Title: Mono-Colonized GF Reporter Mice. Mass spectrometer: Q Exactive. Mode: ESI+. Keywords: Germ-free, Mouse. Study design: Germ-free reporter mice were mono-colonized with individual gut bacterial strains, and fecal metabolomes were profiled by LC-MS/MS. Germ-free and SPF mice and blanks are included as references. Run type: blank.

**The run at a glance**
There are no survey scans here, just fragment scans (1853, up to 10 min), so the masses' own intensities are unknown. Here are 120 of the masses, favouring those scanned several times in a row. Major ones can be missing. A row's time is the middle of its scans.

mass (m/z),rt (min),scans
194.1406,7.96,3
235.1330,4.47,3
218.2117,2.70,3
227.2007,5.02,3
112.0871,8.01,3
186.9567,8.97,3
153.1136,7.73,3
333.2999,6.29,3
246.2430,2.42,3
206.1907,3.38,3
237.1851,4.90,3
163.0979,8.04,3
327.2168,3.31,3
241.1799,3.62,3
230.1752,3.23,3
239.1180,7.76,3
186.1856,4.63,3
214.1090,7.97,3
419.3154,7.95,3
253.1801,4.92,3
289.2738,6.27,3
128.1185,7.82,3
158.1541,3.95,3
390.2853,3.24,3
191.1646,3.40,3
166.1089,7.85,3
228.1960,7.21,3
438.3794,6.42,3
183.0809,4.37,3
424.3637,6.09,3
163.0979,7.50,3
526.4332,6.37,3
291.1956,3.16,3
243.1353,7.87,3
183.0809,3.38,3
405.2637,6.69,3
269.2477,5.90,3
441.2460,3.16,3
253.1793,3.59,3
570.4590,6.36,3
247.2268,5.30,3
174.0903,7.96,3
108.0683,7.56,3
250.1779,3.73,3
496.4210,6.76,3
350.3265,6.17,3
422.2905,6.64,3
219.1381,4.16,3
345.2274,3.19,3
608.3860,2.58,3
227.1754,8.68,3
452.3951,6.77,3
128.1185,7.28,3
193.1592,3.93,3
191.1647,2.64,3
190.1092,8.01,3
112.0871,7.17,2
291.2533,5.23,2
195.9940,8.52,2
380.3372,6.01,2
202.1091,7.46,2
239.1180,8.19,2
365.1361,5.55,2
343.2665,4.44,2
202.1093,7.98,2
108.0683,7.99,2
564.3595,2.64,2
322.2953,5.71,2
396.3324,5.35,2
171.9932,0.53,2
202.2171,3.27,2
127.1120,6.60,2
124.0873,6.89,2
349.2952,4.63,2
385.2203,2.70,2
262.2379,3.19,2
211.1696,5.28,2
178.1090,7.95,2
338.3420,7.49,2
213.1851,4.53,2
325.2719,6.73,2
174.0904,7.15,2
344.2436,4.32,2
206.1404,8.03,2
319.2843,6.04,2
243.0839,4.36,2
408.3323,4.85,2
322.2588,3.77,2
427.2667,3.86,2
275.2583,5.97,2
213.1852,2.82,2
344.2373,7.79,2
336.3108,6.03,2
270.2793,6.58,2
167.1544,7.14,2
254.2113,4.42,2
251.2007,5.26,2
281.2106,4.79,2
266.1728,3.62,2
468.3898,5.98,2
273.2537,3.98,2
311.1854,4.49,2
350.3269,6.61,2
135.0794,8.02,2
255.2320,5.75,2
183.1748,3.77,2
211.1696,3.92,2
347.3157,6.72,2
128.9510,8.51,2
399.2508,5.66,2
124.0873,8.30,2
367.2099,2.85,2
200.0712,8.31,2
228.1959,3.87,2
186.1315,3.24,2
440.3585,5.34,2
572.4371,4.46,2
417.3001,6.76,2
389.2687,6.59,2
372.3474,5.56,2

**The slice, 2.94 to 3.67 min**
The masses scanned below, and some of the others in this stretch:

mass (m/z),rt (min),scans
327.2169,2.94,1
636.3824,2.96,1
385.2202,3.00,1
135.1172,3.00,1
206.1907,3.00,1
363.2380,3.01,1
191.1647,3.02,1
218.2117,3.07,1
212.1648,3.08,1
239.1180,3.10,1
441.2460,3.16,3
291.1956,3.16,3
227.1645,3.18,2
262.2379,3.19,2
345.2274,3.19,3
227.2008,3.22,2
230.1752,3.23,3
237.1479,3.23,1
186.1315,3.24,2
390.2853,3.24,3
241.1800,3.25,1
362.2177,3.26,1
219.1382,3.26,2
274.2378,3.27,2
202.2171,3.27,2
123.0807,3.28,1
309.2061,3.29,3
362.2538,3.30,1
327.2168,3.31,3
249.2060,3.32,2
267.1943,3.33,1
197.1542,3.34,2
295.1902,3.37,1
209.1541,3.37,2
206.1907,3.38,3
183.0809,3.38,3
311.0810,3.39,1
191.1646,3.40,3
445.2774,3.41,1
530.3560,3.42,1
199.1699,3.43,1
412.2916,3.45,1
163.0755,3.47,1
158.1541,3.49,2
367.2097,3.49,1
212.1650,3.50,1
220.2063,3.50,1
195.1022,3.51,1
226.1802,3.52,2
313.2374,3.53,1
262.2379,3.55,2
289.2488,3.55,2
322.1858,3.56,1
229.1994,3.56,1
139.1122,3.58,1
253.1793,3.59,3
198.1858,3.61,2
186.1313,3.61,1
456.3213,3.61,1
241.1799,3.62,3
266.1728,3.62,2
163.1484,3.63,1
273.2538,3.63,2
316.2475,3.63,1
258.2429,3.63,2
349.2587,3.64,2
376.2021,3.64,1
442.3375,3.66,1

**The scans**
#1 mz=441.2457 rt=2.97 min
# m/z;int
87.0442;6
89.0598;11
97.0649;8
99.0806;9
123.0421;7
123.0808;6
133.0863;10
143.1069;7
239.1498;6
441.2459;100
Best ion formula, uncertain: C21H38NaO8+. This ion alone may not settle the call.
Assigned peaks: m/z 87.0442 C4H7O2+; m/z 89.0598 C4H9O2+; m/z 97.0649 C6H9O+; m/z 99.0806 C6H11O+; m/z 123.0421 C5H8NaO2+; m/z 123.0808 C8H11O+; m/z 133.0863 C6H13O3+; m/z 143.1069 C8H15O2+; m/z 239.1498 C10H23O6+; m/z 441.2459 precursor

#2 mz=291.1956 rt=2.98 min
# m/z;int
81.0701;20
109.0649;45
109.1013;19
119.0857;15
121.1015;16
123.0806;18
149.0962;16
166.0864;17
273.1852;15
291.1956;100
The ion is C18H27O3+.
Assigned peaks: m/z 81.0701 C6H9+; m/z 109.0649 C7H9O+ loss of C11H18O2; m/z 109.1013 C8H13+ loss of C10H14O3; m/z 119.0857 C9H11+ loss of C9H16O3; m/z 123.0806 C8H11O+ loss of C10H16O2; m/z 149.0962 C10H13O+ loss of C8H14O2; m/z 273.1852 C18H25O2+ loss of H2O; m/z 291.1956 precursor

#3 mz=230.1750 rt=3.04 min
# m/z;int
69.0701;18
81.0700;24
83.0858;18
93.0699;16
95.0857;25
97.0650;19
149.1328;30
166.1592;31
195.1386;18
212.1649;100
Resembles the [M+H]+ spectrum of Dodecanedioic acid (O=C(O)CCCCCCCCCCC(=O)O, m/z 231.1591); the precursor differs by +HN -O. 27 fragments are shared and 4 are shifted. Formula C12H23NO3, [M+H]+. Treat the relationship as a lead only.
Assigned peaks: m/z 69.0701 C5H9+ loss of C7H15NO3; m/z 81.0700 C6H9+ loss of C6H15NO3; m/z 83.0858 C6H11+ loss of C6H13NO3; m/z 93.0699 C7H9+; m/z 95.0857 C7H11+ loss of C5H13NO3; m/z 97.0650 C6H9O+ loss of C6H15NO2; m/z 149.1328 C11H17+; m/z 166.1592 C11H20N+ loss of CH2O2 + H2O; m/z 195.1386 C12H19O2+ loss of H2O + NH3; m/z 212.1649 C12H22NO2+ loss of H2O

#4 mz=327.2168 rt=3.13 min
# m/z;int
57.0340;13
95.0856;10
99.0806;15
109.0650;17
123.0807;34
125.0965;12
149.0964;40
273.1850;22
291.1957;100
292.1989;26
C18H31O5+; most likely C18H30O5 as [M+H]+. No structure assigned.
Assigned peaks: m/z 57.0340 C3H5O+; m/z 95.0856 C7H11+; m/z 99.0806 C6H11O+; m/z 109.0650 C7H9O+; m/z 123.0807 C8H11O+; m/z 125.0965 C8H13O+; m/z 149.0964 C10H13O+ loss of C8H18O4; m/z 273.1850 C18H25O2+ loss of 3 H2O; m/z 291.1957 C18H27O3+ loss of 2 H2O

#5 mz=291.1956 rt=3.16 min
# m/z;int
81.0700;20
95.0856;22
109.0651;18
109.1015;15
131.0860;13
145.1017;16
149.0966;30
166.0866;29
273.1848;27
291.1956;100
The ion is C18H27O3+.
Assigned peaks: m/z 81.0700 C6H9+; m/z 95.0856 C7H11+ loss of C11H16O3; m/z 109.0651 C7H9O+ loss of C11H18O2; m/z 109.1015 C8H13+ loss of C10H14O3; m/z 131.0860 C10H11+ loss of C8H16O3; m/z 145.1017 C11H13+ loss of C7H14O3; m/z 149.0966 C10H13O+ loss of C8H14O2; m/z 273.1848 C18H25O2+ loss of H2O; m/z 291.1956 precursor

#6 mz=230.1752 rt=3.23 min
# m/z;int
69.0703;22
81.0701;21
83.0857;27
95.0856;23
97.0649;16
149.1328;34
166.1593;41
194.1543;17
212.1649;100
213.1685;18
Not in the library, but it fragments like Dodecanedioic acid (O=C(O)CCCCCCCCCCC(=O)O) offset by -0.9840 = +HN -O. 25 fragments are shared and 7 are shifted. Formula C12H23NO3, [M+H]+. Likely change: O replaced by NH (such as acid to amide). Treat the relationship as a lead only.
Assigned peaks: m/z 69.0703 C5H9+ loss of C7H15NO3; m/z 81.0701 C6H9+ loss of C6H15NO3; m/z 83.0857 C6H11+ loss of C6H13NO3; m/z 95.0856 C7H11+ loss of C5H13NO3; m/z 97.0649 C6H9O+ loss of C6H15NO2; m/z 149.1328 C11H17+; m/z 166.1593 C11H20N+ loss of CH2O2 + H2O; m/z 194.1543 C12H20NO+ loss of 2 H2O; m/z 212.1649 C12H22NO2+ loss of H2O

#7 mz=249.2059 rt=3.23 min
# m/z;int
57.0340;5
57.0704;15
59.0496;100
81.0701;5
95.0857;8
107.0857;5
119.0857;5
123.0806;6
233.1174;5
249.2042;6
C13H29O4+; most likely C13H28O4 as [M+H]+. No structure assigned. Likely class: Organooxygen compounds.
Ranked candidates for C13H28O4 [M+H]+: 0.07 Tripropylene glycol butyl ether, CCCCOC(CC)OC(C)COC(O)CC; 0.04 3-[3-(3-butoxypropoxy)propoxy]propan-1-ol, CCCCOCCCOCCCOCCCO; 0.89 not listed
Assigned peaks: m/z 57.0340 C3H5O+; m/z 57.0704 C4H9+ loss of C9H20O4; m/z 59.0496 C3H7O+ loss of C10H22O3; m/z 81.0701 C6H9+; m/z 95.0857 C7H11+; m/z 107.0857 C8H11+; m/z 119.0857 C9H11+; m/z 123.0806 C8H11O+; m/z 249.2042 precursor

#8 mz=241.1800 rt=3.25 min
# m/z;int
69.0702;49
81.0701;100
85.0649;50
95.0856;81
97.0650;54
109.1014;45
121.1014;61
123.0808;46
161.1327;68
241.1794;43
The ion is C14H25O3+.
Assigned peaks: m/z 69.0702 C5H9+ loss of C9H16O3; m/z 81.0701 C6H9+ loss of C8H16O3; m/z 85.0649 C5H9O+ loss of C9H16O2; m/z 95.0856 C7H11+ loss of C7H14O3; m/z 97.0650 C6H9O+ loss of C8H16O2; m/z 109.1014 C8H13+ loss of C6H12O3; m/z 123.0808 C8H11O+ loss of C6H14O2; m/z 161.1327 C12H17+; m/z 241.1794 precursor

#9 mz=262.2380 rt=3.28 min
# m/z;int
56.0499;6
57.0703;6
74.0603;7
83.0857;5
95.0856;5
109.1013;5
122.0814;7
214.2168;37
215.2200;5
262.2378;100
The ion is C14H32NO3+.
Assigned peaks: m/z 56.0499 C3H6N+; m/z 57.0703 C4H9+; m/z 74.0603 C3H8NO+ loss of C11H24O2; m/z 83.0857 C6H11+; m/z 95.0856 C7H11+; m/z 109.1013 C8H13+; m/z 122.0814 C4H12NO3+ loss of C10H20; m/z 214.2168 C13H28NO+ loss of CH4O2; m/z 262.2378 precursor

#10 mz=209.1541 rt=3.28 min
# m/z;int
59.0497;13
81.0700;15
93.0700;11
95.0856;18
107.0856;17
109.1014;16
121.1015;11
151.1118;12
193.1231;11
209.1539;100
The ion is C13H21O2+.
Assigned peaks: m/z 59.0497 C3H7O+ loss of C10H14O; m/z 81.0700 C6H9+ loss of C7H12O2; m/z 93.0700 C7H9+ loss of C6H12O2; m/z 95.0856 C7H11+ loss of C6H10O2; m/z 107.0856 C8H11+ loss of C5H10O2; m/z 109.1014 C8H13+ loss of C5H8O2; m/z 151.1118 C10H15O+ loss of C3H6O; m/z 193.1231 C12H17O2+ loss of CH4; m/z 209.1539 precursor

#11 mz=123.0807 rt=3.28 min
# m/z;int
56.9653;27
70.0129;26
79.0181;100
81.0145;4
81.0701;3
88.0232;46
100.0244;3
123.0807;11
C8H11O+; most likely C8H10O as [M+H]+. No structure assigned.
Assigned peaks: m/z 79.0181 C5H3O+ loss of C3H8; m/z 123.0807 precursor

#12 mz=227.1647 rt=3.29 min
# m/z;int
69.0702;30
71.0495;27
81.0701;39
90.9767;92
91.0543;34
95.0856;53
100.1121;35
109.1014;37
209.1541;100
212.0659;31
C13H23O3+; most likely C13H22O3 as [M+H]+. No structure assigned.
Assigned peaks: m/z 69.0702 C5H9+ loss of C8H14O3; m/z 71.0495 C4H7O+ loss of C9H16O2; m/z 81.0701 C6H9+ loss of C7H14O3; m/z 91.0543 C7H7+; m/z 95.0856 C7H11+ loss of C6H12O3; m/z 109.1014 C8H13+ loss of C5H10O3; m/z 209.1541 C13H21O2+ loss of H2O

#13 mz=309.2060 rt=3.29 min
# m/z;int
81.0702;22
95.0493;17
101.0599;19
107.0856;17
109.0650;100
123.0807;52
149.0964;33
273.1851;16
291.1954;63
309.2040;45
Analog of FA 18:4;O; mass difference +15.9949, +O. (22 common, 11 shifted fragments) Ion C18H29O4+, neutral C18H28O4. The scaffold is a hypothesis.
Assigned peaks: m/z 81.0702 C6H9+; m/z 95.0493 C6H7O+; m/z 107.0856 C8H11+; m/z 109.0650 C7H9O+; m/z 123.0807 C8H11O+ loss of C10H18O3; m/z 149.0964 C10H13O+ loss of C8H16O3; m/z 273.1851 C18H25O2+ loss of 2 H2O; m/z 291.1954 C18H27O3+ loss of H2O; m/z 309.2040 precursor

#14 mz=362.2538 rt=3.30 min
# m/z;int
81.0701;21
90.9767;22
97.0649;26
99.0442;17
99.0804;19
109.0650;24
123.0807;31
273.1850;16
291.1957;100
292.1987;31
Tentatively delta14-9-PhytoF, CCC(O)C=CC(O)C1CC(O)C(CCCCCCCC(=O)O)O1 or a related isomer (C18H32O6, [M+NH4]+).
Assigned peaks: m/z 81.0701 C6H9+; m/z 97.0649 C6H9O+; m/z 99.0442 C5H7O2+; m/z 99.0804 C6H11O+; m/z 109.0650 C7H9O+; m/z 123.0807 C8H11O+; m/z 273.1850 C18H25O2+; m/z 291.1957 C18H27O3+

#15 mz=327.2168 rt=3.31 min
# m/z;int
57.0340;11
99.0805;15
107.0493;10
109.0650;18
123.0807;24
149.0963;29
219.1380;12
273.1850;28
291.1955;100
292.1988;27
Appears at about the same time as scan 14, and together they fit one molecule, C18H32O6, as [M+NH4]+ there and [M+H-H2O]+ here. The ion is then C18H31O5+.
Assigned peaks: m/z 57.0340 C3H5O+; m/z 99.0805 C6H11O+; m/z 107.0493 C7H7O+; m/z 109.0650 C7H9O+; m/z 123.0807 C8H11O+; m/z 149.0963 C10H13O+ loss of C8H18O4; m/z 273.1850 C18H25O2+ loss of 3 H2O; m/z 291.1955 C18H27O3+ loss of 2 H2O

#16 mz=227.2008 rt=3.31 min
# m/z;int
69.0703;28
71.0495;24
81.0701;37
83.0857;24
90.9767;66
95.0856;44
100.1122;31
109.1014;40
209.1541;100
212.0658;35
C14H27O2+; most likely C14H26O2 as [M+H]+. No structure assigned.
Assigned peaks: m/z 69.0703 C5H9+ loss of C9H18O2; m/z 71.0495 C4H7O+ loss of C10H20O; m/z 81.0701 C6H9+ loss of C8H18O2; m/z 83.0857 C6H11+ loss of C8H16O2; m/z 95.0856 C7H11+ loss of C7H16O2; m/z 109.1014 C8H13+ loss of C6H14O2

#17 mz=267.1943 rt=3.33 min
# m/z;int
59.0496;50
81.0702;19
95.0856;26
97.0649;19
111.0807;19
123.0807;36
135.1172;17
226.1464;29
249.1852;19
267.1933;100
Best ion formula, uncertain: C14H28NaO3+.
Assigned peaks: m/z 59.0496 C3H7O+; m/z 81.0702 C6H9+; m/z 95.0856 C7H11+; m/z 97.0649 C6H9O+; m/z 111.0807 C7H11O+; m/z 123.0807 C8H11O+; m/z 135.1172 C10H15+; m/z 267.1933 precursor

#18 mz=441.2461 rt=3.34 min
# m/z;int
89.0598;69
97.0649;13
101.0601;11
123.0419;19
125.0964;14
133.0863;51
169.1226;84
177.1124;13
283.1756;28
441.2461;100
Formula candidates: C21H38NaO8+, score 0.20. Fragments with one fitting formula: 169.1226 C10H17O2+, 133.0863 C6H13O3+, 125.0964 C8H13O+, 101.0601 C5H9O2+, 97.0649 C6H9O+, 89.0598 C4H9O2+. Possible markers: 133.0863 (polyethylene glycol unit), 89.0598 (polyethylene glycol unit).

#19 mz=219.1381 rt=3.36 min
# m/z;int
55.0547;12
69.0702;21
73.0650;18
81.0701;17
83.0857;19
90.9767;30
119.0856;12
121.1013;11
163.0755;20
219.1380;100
The ion is C14H19O2+.
Assigned peaks: m/z 55.0547 C4H7+ loss of C10H12O2; m/z 69.0702 C5H9+ loss of C9H10O2; m/z 73.0650 C4H9O+ loss of C10H10O; m/z 81.0701 C6H9+ loss of C8H10O2; m/z 83.0857 C6H11+ loss of C8H8O2; m/z 119.0856 C9H11+ loss of C5H8O2; m/z 163.0755 C10H11O2+ loss of C4H8; m/z 219.1380 precursor

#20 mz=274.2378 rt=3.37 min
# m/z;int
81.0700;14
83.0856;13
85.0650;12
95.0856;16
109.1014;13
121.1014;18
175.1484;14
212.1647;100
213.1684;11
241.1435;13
Best ion formula, uncertain: C15H32NO3+.
Assigned peaks: m/z 81.0700 C6H9+; m/z 83.0856 C6H11+ loss of C9H21NO3; m/z 85.0650 C5H9O+ loss of C10H23NO2; m/z 95.0856 C7H11+; m/z 109.1014 C8H13+; m/z 175.1484 C13H19+; m/z 212.1647 C12H22NO2+

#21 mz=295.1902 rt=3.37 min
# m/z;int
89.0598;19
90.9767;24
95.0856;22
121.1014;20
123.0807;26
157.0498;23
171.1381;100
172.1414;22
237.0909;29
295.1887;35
Best ion formula, uncertain: C17H27O4+.
Assigned peaks: m/z 95.0856 C7H11+; m/z 123.0807 C8H11O+ loss of C9H16O3; m/z 157.0498 C7H9O4+ loss of C10H18; m/z 171.1381 C10H19O2+ loss of C7H8O2; m/z 295.1887 precursor

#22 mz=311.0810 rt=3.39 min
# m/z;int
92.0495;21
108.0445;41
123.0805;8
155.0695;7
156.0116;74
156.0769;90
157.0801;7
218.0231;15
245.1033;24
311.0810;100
Level 3: C12H14N4O4S | [M+H]+ | Sulfadimethoxine or isomer | COc1cc(NS(=O)(=O)c2ccc(N)cc2)nc(OC)n1 The isomer Sulfadoxine (COc1ncnc(NS(=O)(=O)c2ccc(N)cc2)c1OC) fits about as well.
Assigned peaks: m/z 92.0495 C6H6N+; m/z 108.0445 C6H6NO+; m/z 156.0116 C6H6NO2S+ loss of C6H9N3O2; m/z 156.0769 C6H10N3O2+ loss of C6H5NO2S; m/z 218.0231 C6H8N3O4S+ loss of C6H7N; m/z 245.1033 C12H13N4O2+ loss of H2O2S; m/z 311.0810 precursor

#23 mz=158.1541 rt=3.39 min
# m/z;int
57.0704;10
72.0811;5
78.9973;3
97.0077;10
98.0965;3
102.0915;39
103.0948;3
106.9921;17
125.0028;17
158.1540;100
The ion is C9H20NO+.
Assigned peaks: m/z 57.0704 C4H9+ loss of C5H11NO; m/z 72.0811 C4H10N+ loss of C5H10O; m/z 98.0965 C6H12N+ loss of C3H8O; m/z 102.0915 C5H12NO+ loss of C4H8; m/z 158.1540 precursor

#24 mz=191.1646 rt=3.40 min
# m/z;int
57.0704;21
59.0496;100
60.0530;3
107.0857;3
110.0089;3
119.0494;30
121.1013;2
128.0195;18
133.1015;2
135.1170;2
C10H23O3+; most likely C10H22O3 as [M+H]+. No structure assigned.
Ranked candidates for C10H22O3 [M+H]+: 0.24 1-(1-butoxypropan-2-yloxy)propan-2-ol, CCCCOCC(C)OCC(C)O; 0.05 2-(2-butoxypropoxy)propan-1-ol, CCCCOC(C)COC(C)CO; 0.03 3-(3-butoxypropoxy)propan-1-ol, CCCCOCCCOCCCO (in silico); 0.68 not listed
Assigned peaks: m/z 57.0704 C4H9+ loss of C6H14O3; m/z 59.0496 C3H7O+ loss of C7H16O2

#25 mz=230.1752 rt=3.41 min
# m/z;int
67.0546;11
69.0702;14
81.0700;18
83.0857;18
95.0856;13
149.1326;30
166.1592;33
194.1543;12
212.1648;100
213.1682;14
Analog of Dodecanedioic acid (O=C(O)CCCCCCCCCCC(=O)O); mass difference -0.9840, +HN -O. (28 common, 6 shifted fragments) That gives C12H23NO3 ([M+H]+). Most simply O replaced by NH (such as acid to amide), position undetermined. The formula is firmer than the structure.
Assigned peaks: m/z 67.0546 C5H7+ loss of C7H17NO3; m/z 69.0702 C5H9+ loss of C7H15NO3; m/z 81.0700 C6H9+ loss of C6H15NO3; m/z 83.0857 C6H11+ loss of C6H13NO3; m/z 95.0856 C7H11+ loss of C5H13NO3; m/z 149.1326 C11H17+; m/z 166.1592 C11H20N+ loss of CH2O2 + H2O; m/z 194.1543 C12H20NO+ loss of 2 H2O; m/z 212.1648 C12H22NO2+ loss of H2O

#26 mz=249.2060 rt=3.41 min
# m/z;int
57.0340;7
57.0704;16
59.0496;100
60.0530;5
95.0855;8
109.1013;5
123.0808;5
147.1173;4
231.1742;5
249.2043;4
C13H29O4+; most likely C13H28O4 as [M+H]+. No structure assigned.
Ranked candidates for C13H28O4 [M+H]+: 0.14 Tripropylene glycol butyl ether, CCCCOC(CC)OC(C)COC(O)CC; 0.09 CC(CO)OCC(C)OCC(C)OC(C)(C)C; 0.06 CC(O)COC(C)COC(C)COC(C)(C)C; 0.06 1-[1-(1-butoxypropan-2-yloxy)propan-2-yloxy]propan-1-ol, CCCCOCC(C)OCC(C)OC(O)CC; 0.04 Tri(propylene glycol) butyl ether, CCCCOCC(C)OCC(C)OCC(C)O; 0.61 not listed
Assigned peaks: m/z 57.0340 C3H5O+; m/z 57.0704 C4H9+ loss of C9H20O4; m/z 59.0496 C3H7O+ loss of C10H22O3; m/z 95.0855 C7H11+; m/z 109.1013 C8H13+; m/z 123.0808 C8H11O+; m/z 147.1173 C11H15+; m/z 249.2043 precursor

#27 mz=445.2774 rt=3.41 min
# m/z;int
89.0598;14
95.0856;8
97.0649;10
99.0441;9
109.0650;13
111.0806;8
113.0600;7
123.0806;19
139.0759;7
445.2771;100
Fragments with one fitting formula: 139.0759 C8H11O2+, 123.0806 C8H11O+, 113.0600 C6H9O2+, 111.0806 C7H11O+, 109.0650 C7H9O+, 99.0441 C5H7O2+, 97.0649 C6H9O+, 95.0856 C7H11+, 89.0598 C4H9O2+. Possible markers: 89.0598 (polyethylene glycol unit).

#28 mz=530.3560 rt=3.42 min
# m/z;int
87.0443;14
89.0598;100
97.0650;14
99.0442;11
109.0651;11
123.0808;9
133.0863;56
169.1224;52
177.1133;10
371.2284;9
C24H52NO11+; most likely C24H48O11 as [M+NH4]+. No structure assigned. Likely class: Fatty Acyls.
Assigned peaks: m/z 87.0443 C4H7O2+; m/z 89.0598 C4H9O2+; m/z 97.0650 C6H9O+; m/z 99.0442 C5H7O2+; m/z 109.0651 C7H9O+; m/z 123.0808 C8H11O+; m/z 133.0863 C6H13O3+; m/z 169.1224 C10H17O2+; m/z 177.1133 C8H17O4+; m/z 371.2284 C16H35O9+ loss of C8H17NO2

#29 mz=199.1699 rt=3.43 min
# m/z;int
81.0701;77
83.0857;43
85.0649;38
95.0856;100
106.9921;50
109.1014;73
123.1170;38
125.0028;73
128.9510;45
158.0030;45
The ion is C12H23O2+.
Assigned peaks: m/z 81.0701 C6H9+ loss of C6H14O2; m/z 83.0857 C6H11+ loss of C6H12O2; m/z 85.0649 C5H9O+ loss of C7H14O; m/z 95.0856 C7H11+ loss of C5H12O2; m/z 109.1014 C8H13+ loss of C4H10O2; m/z 123.1170 C9H15+ loss of C3H8O2

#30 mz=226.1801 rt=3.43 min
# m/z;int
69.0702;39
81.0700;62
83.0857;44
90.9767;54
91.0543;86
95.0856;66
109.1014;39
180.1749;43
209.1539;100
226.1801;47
The ion is C13H24NO2+.
Assigned peaks: m/z 69.0702 C5H9+ loss of C8H15NO2; m/z 81.0700 C6H9+ loss of C7H15NO2; m/z 83.0857 C6H11+ loss of C7H13NO2; m/z 91.0543 C7H7+; m/z 95.0856 C7H11+ loss of C6H13NO2; m/z 109.1014 C8H13+ loss of C5H11NO2; m/z 180.1749 C12H22N+ loss of CH2O2; m/z 209.1539 C13H21O2+ loss of NH3; m/z 226.1801 precursor

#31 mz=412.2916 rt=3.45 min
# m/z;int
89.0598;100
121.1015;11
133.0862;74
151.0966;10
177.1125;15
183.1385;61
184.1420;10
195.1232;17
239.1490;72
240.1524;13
Formula candidates: C19H42NO8+, score 0.10. Fragments with one fitting formula: 151.0966 C6H15O4+, 133.0862 C6H13O3+, 89.0598 C4H9O2+. Possible markers: 133.0862 (polyethylene glycol unit), 89.0598 (polyethylene glycol unit).

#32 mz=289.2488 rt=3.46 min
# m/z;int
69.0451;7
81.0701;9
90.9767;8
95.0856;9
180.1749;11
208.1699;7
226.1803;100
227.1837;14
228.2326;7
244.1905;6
Tentatively Gly-C13:0, CCCCCCCCCCCCC(=O)NCC(=O)O or a related isomer (C15H29NO3, [M+NH4]+).
Assigned peaks: m/z 69.0451 C3H5N2+; m/z 81.0701 C6H9+; m/z 95.0856 C7H11+; m/z 180.1749 C12H22N+; m/z 208.1699 C13H22NO+; m/z 226.1803 C13H24NO2+; m/z 228.2326 C14H30NO+ loss of CH3NO2; m/z 244.1905 C13H26NO3+ loss of C2H7N

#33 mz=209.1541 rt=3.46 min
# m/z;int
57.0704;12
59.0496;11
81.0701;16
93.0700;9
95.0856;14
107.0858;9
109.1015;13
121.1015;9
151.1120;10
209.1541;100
The ion is C13H21O2+.
Assigned peaks: m/z 57.0704 C4H9+ loss of C9H12O2; m/z 59.0496 C3H7O+ loss of C10H14O; m/z 81.0701 C6H9+ loss of C7H12O2; m/z 93.0700 C7H9+ loss of C6H12O2; m/z 95.0856 C7H11+ loss of C6H10O2; m/z 107.0858 C8H11+ loss of C5H10O2; m/z 109.1015 C8H13+ loss of C5H8O2; m/z 151.1120 C10H15O+ loss of C3H6O; m/z 209.1541 precursor

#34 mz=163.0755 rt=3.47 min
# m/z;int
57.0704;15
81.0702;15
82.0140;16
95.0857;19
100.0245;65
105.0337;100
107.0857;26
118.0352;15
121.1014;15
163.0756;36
C10H11O2+; most likely C10H10O2 as [M+H]+. No structure assigned.
Ranked candidates for C10H10O2 [M+H]+: 0.24 Allyl benzoate, C=CCOC(=O)c1ccccc1; 0.13 Benzoylacetone, CC(=O)CC(=O)c1ccccc1; 0.11 cyclopropyl benzoate, O=C(OC1CC1)c1ccccc1; 0.10 2-methoxycinnamaldehyde, COc1ccccc1C=CC=O; 0.42 not listed
Assigned peaks: m/z 81.0702 C6H9+ loss of C4H2O2; m/z 105.0337 C7H5O+ loss of C3H6O; m/z 107.0857 C8H11+ loss of C2O2; m/z 163.0756 precursor

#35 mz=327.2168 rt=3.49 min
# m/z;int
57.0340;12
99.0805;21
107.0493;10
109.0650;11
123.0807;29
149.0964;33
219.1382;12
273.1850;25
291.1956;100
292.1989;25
Appears at about the same time as scan 14, and the two masses fit one molecule, C18H32O6, as [M+NH4]+ there and [M+H-H2O]+ here. That would make the ion C18H31O5+.
Assigned peaks: m/z 99.0805 C6H11O+; m/z 107.0493 C7H7O+; m/z 109.0650 C7H9O+; m/z 123.0807 C8H11O+; m/z 149.0964 C10H13O+ loss of C8H18O4; m/z 273.1850 C18H25O2+ loss of 3 H2O; m/z 291.1956 C18H27O3+ loss of 2 H2O

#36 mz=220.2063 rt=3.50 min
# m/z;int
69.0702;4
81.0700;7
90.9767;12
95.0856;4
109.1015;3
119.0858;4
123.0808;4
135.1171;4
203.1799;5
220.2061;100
Best ion formula, uncertain: C15H26N+.
Assigned peaks: m/z 69.0702 C5H9+ loss of C10H17N; m/z 81.0700 C6H9+ loss of C9H17N; m/z 95.0856 C7H11+ loss of C8H15N; m/z 109.1015 C8H13+ loss of C7H13N; m/z 119.0858 C9H11+ loss of C6H15N; m/z 135.1171 C10H15+ loss of C5H11N; m/z 203.1799 C15H23+ loss of NH3; m/z 220.2061 precursor

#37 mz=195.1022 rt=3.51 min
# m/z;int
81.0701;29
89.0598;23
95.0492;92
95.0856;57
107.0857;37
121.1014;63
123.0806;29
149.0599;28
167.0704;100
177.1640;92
Best ion formula, uncertain: C11H15O3+.
Assigned peaks: m/z 81.0701 C6H9+ loss of C5H6O3; m/z 95.0492 C6H7O+ loss of C5H8O2; m/z 95.0856 C7H11+ loss of C4H4O3; m/z 107.0857 C8H11+ loss of C3H4O3; m/z 123.0806 C8H11O+ loss of C3H4O2; m/z 149.0599 C9H9O2+ loss of C2H6O; m/z 167.0704 C9H11O3+ loss of C2H4

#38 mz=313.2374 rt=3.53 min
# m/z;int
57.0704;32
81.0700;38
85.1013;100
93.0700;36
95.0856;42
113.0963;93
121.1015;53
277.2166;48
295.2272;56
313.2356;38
The ion is C18H33O4+.
Assigned peaks: m/z 57.0704 C4H9+; m/z 81.0700 C6H9+; m/z 85.1013 C6H13+; m/z 93.0700 C7H9+; m/z 95.0856 C7H11+; m/z 113.0963 C7H13O+; m/z 277.2166 C18H29O2+ loss of 2 H2O; m/z 295.2272 C18H31O3+ loss of H2O; m/z 313.2356 precursor

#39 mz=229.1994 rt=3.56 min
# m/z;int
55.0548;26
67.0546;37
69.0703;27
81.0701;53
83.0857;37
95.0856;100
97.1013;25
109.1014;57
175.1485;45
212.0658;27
Formula candidates: C14H29S+, score 0.15. Fragments with one fitting formula: 97.1013 C7H13+, 83.0857 C6H11+, 69.0703 C5H9+, 55.0548 C4H7+.

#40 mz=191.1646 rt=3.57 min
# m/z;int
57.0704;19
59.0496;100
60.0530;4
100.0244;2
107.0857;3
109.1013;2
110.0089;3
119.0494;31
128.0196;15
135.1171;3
C10H23O3+; most likely C10H22O3 as [M+H]+. No structure assigned.
Ranked candidates for C10H22O3 [M+H]+: 0.24 1-(1-butoxypropan-2-yloxy)propan-2-ol, CCCCOCC(C)OCC(C)O; 0.05 2-(2-butoxypropoxy)propan-1-ol, CCCCOC(C)COC(C)CO; 0.03 3-(3-butoxypropoxy)propan-1-ol, CCCCOCCCOCCCO (in silico); 0.68 not listed
Assigned peaks: m/z 57.0704 C4H9+ loss of C6H14O3; m/z 59.0496 C3H7O+ loss of C7H16O2

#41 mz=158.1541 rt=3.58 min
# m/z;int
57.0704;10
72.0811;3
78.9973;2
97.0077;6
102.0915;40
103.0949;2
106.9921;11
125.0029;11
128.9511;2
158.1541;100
The ion is C9H20NO+.
Assigned peaks: m/z 57.0704 C4H9+ loss of C5H11NO; m/z 72.0811 C4H10N+ loss of C5H10O; m/z 102.0915 C5H12NO+ loss of C4H8; m/z 158.1541 precursor

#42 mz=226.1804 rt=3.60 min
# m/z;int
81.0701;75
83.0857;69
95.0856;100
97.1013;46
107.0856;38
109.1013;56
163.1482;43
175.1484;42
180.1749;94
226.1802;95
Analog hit: FA 13:1;O2 | [M+H-H2O]+ | delta -0.9840 | +HN -O. (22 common, 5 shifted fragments) Ion formula C13H24NO2+. The formula is firmer than the structure.
Assigned peaks: m/z 81.0701 C6H9+ loss of C7H15NO2; m/z 83.0857 C6H11+ loss of C7H13NO2; m/z 95.0856 C7H11+ loss of C6H13NO2; m/z 97.1013 C7H13+ loss of C6H11NO2; m/z 107.0856 C8H11+ loss of C5H13NO2; m/z 109.1013 C8H13+ loss of C5H11NO2; m/z 163.1482 C12H19+ loss of CH5NO2; m/z 180.1749 C12H22N+ loss of CH2O2; m/z 226.1802 precursor

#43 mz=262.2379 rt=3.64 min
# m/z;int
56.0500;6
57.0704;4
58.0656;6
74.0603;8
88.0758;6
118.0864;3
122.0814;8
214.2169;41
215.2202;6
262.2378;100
The ion is C14H32NO3+.
Assigned peaks: m/z 56.0500 C3H6N+; m/z 57.0704 C4H9+; m/z 58.0656 C3H8N+; m/z 74.0603 C3H8NO+ loss of C11H24O2; m/z 88.0758 C4H10NO+ loss of C10H22O2; m/z 118.0864 C5H12NO2+ loss of C9H20O; m/z 122.0814 C4H12NO3+ loss of C10H20; m/z 214.2169 C13H28NO+ loss of CH4O2; m/z 262.2378 precursor

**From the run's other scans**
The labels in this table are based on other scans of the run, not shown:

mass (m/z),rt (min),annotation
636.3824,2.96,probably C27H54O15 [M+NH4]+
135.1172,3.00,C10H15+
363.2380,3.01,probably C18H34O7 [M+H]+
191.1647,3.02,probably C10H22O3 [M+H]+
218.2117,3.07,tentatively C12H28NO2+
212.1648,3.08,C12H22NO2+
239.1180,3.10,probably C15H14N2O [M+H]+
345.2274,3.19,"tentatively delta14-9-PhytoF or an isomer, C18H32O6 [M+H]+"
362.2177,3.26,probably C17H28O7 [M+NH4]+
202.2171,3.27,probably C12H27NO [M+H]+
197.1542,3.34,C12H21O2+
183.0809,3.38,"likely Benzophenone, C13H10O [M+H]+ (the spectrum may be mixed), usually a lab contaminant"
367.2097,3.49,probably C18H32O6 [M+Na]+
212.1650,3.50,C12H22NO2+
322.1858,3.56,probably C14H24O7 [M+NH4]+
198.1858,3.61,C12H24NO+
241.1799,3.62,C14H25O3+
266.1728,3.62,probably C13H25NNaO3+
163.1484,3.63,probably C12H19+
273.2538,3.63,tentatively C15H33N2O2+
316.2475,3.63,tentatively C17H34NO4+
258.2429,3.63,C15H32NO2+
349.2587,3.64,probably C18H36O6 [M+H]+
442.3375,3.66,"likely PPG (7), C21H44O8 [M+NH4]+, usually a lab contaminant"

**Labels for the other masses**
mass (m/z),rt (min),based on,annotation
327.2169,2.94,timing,probably [M+H-2H2O]+ of the molecule that gives 363.2380 (C18H34O7)
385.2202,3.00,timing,probably [M+Na]+ of the molecule that gives 363.2380 (C18H34O7)
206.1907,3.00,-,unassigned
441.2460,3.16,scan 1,tentatively C21H38NaO8+
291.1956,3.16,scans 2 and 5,C18H27O3+
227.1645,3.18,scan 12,probably C13H22O3 [M+H]+
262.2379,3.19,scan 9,C14H32NO3+
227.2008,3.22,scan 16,probably C14H26O2 [M+H]+
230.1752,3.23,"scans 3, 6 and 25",probably C12H23NO3 [M+H]+
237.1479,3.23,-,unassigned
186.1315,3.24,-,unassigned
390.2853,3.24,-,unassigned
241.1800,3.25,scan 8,C14H25O3+
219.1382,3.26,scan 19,C14H19O2+
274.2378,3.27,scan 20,tentatively C15H32NO3+
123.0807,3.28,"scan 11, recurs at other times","probably C8H10O [M+H]+ (perhaps background, or a peak's tail)"
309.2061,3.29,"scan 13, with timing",probably [M+H-2H2O]+ of the molecule that gives 362.2538 (tentatively delta14-9-PhytoF or an isomer)
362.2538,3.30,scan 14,"tentatively delta14-9-PhytoF or an isomer, C18H32O6 [M+NH4]+"
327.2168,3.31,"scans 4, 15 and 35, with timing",probably [M+H-H2O]+ of the molecule that gives 362.2538 (tentatively delta14-9-PhytoF or an isomer)
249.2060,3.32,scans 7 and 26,probably C13H28O4 [M+H]+
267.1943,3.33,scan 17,tentatively C14H28NaO3+
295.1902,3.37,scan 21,tentatively C17H27O4+
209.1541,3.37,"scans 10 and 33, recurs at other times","C13H21O2+ (perhaps background, or a peak's tail)"
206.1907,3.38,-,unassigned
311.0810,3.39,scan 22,"tentatively Sulfadimethoxine or an isomer, C12H14N4O4S [M+H]+, often an added standard"
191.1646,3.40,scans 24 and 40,probably C10H22O3 [M+H]+
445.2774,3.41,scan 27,unassigned
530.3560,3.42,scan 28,probably C24H48O11 [M+NH4]+
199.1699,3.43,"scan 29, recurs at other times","C12H23O2+ (perhaps background, or a peak's tail)"
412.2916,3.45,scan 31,unassigned
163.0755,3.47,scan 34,probably C10H10O2 [M+H]+
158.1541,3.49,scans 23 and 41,C9H20NO+
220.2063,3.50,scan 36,tentatively C15H26N+
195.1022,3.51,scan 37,tentatively C11H15O3+
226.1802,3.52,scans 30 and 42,C13H24NO2+
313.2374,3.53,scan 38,C18H33O4+
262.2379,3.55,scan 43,C14H32NO3+
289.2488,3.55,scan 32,"tentatively Gly-C13:0 or an isomer, C15H29NO3 [M+NH4]+"
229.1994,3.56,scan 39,unassigned
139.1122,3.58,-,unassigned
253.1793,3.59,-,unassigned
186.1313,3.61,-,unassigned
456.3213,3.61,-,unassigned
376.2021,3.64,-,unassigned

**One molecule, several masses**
- At 3.01 min, 3 masses probably come from one molecule, C18H34O7: 363.2380 [M+H]+, 385.2202 [M+Na]+ and 327.2169 [M+H-2H2O]+.
- At 3.30 min, 3 masses probably come from one molecule, tentatively delta14-9-PhytoF or an isomer (C18H32O6): 362.2538 [M+NH4]+, 327.2168 [M+H-H2O]+ and 309.2061 [M+H-2H2O]+.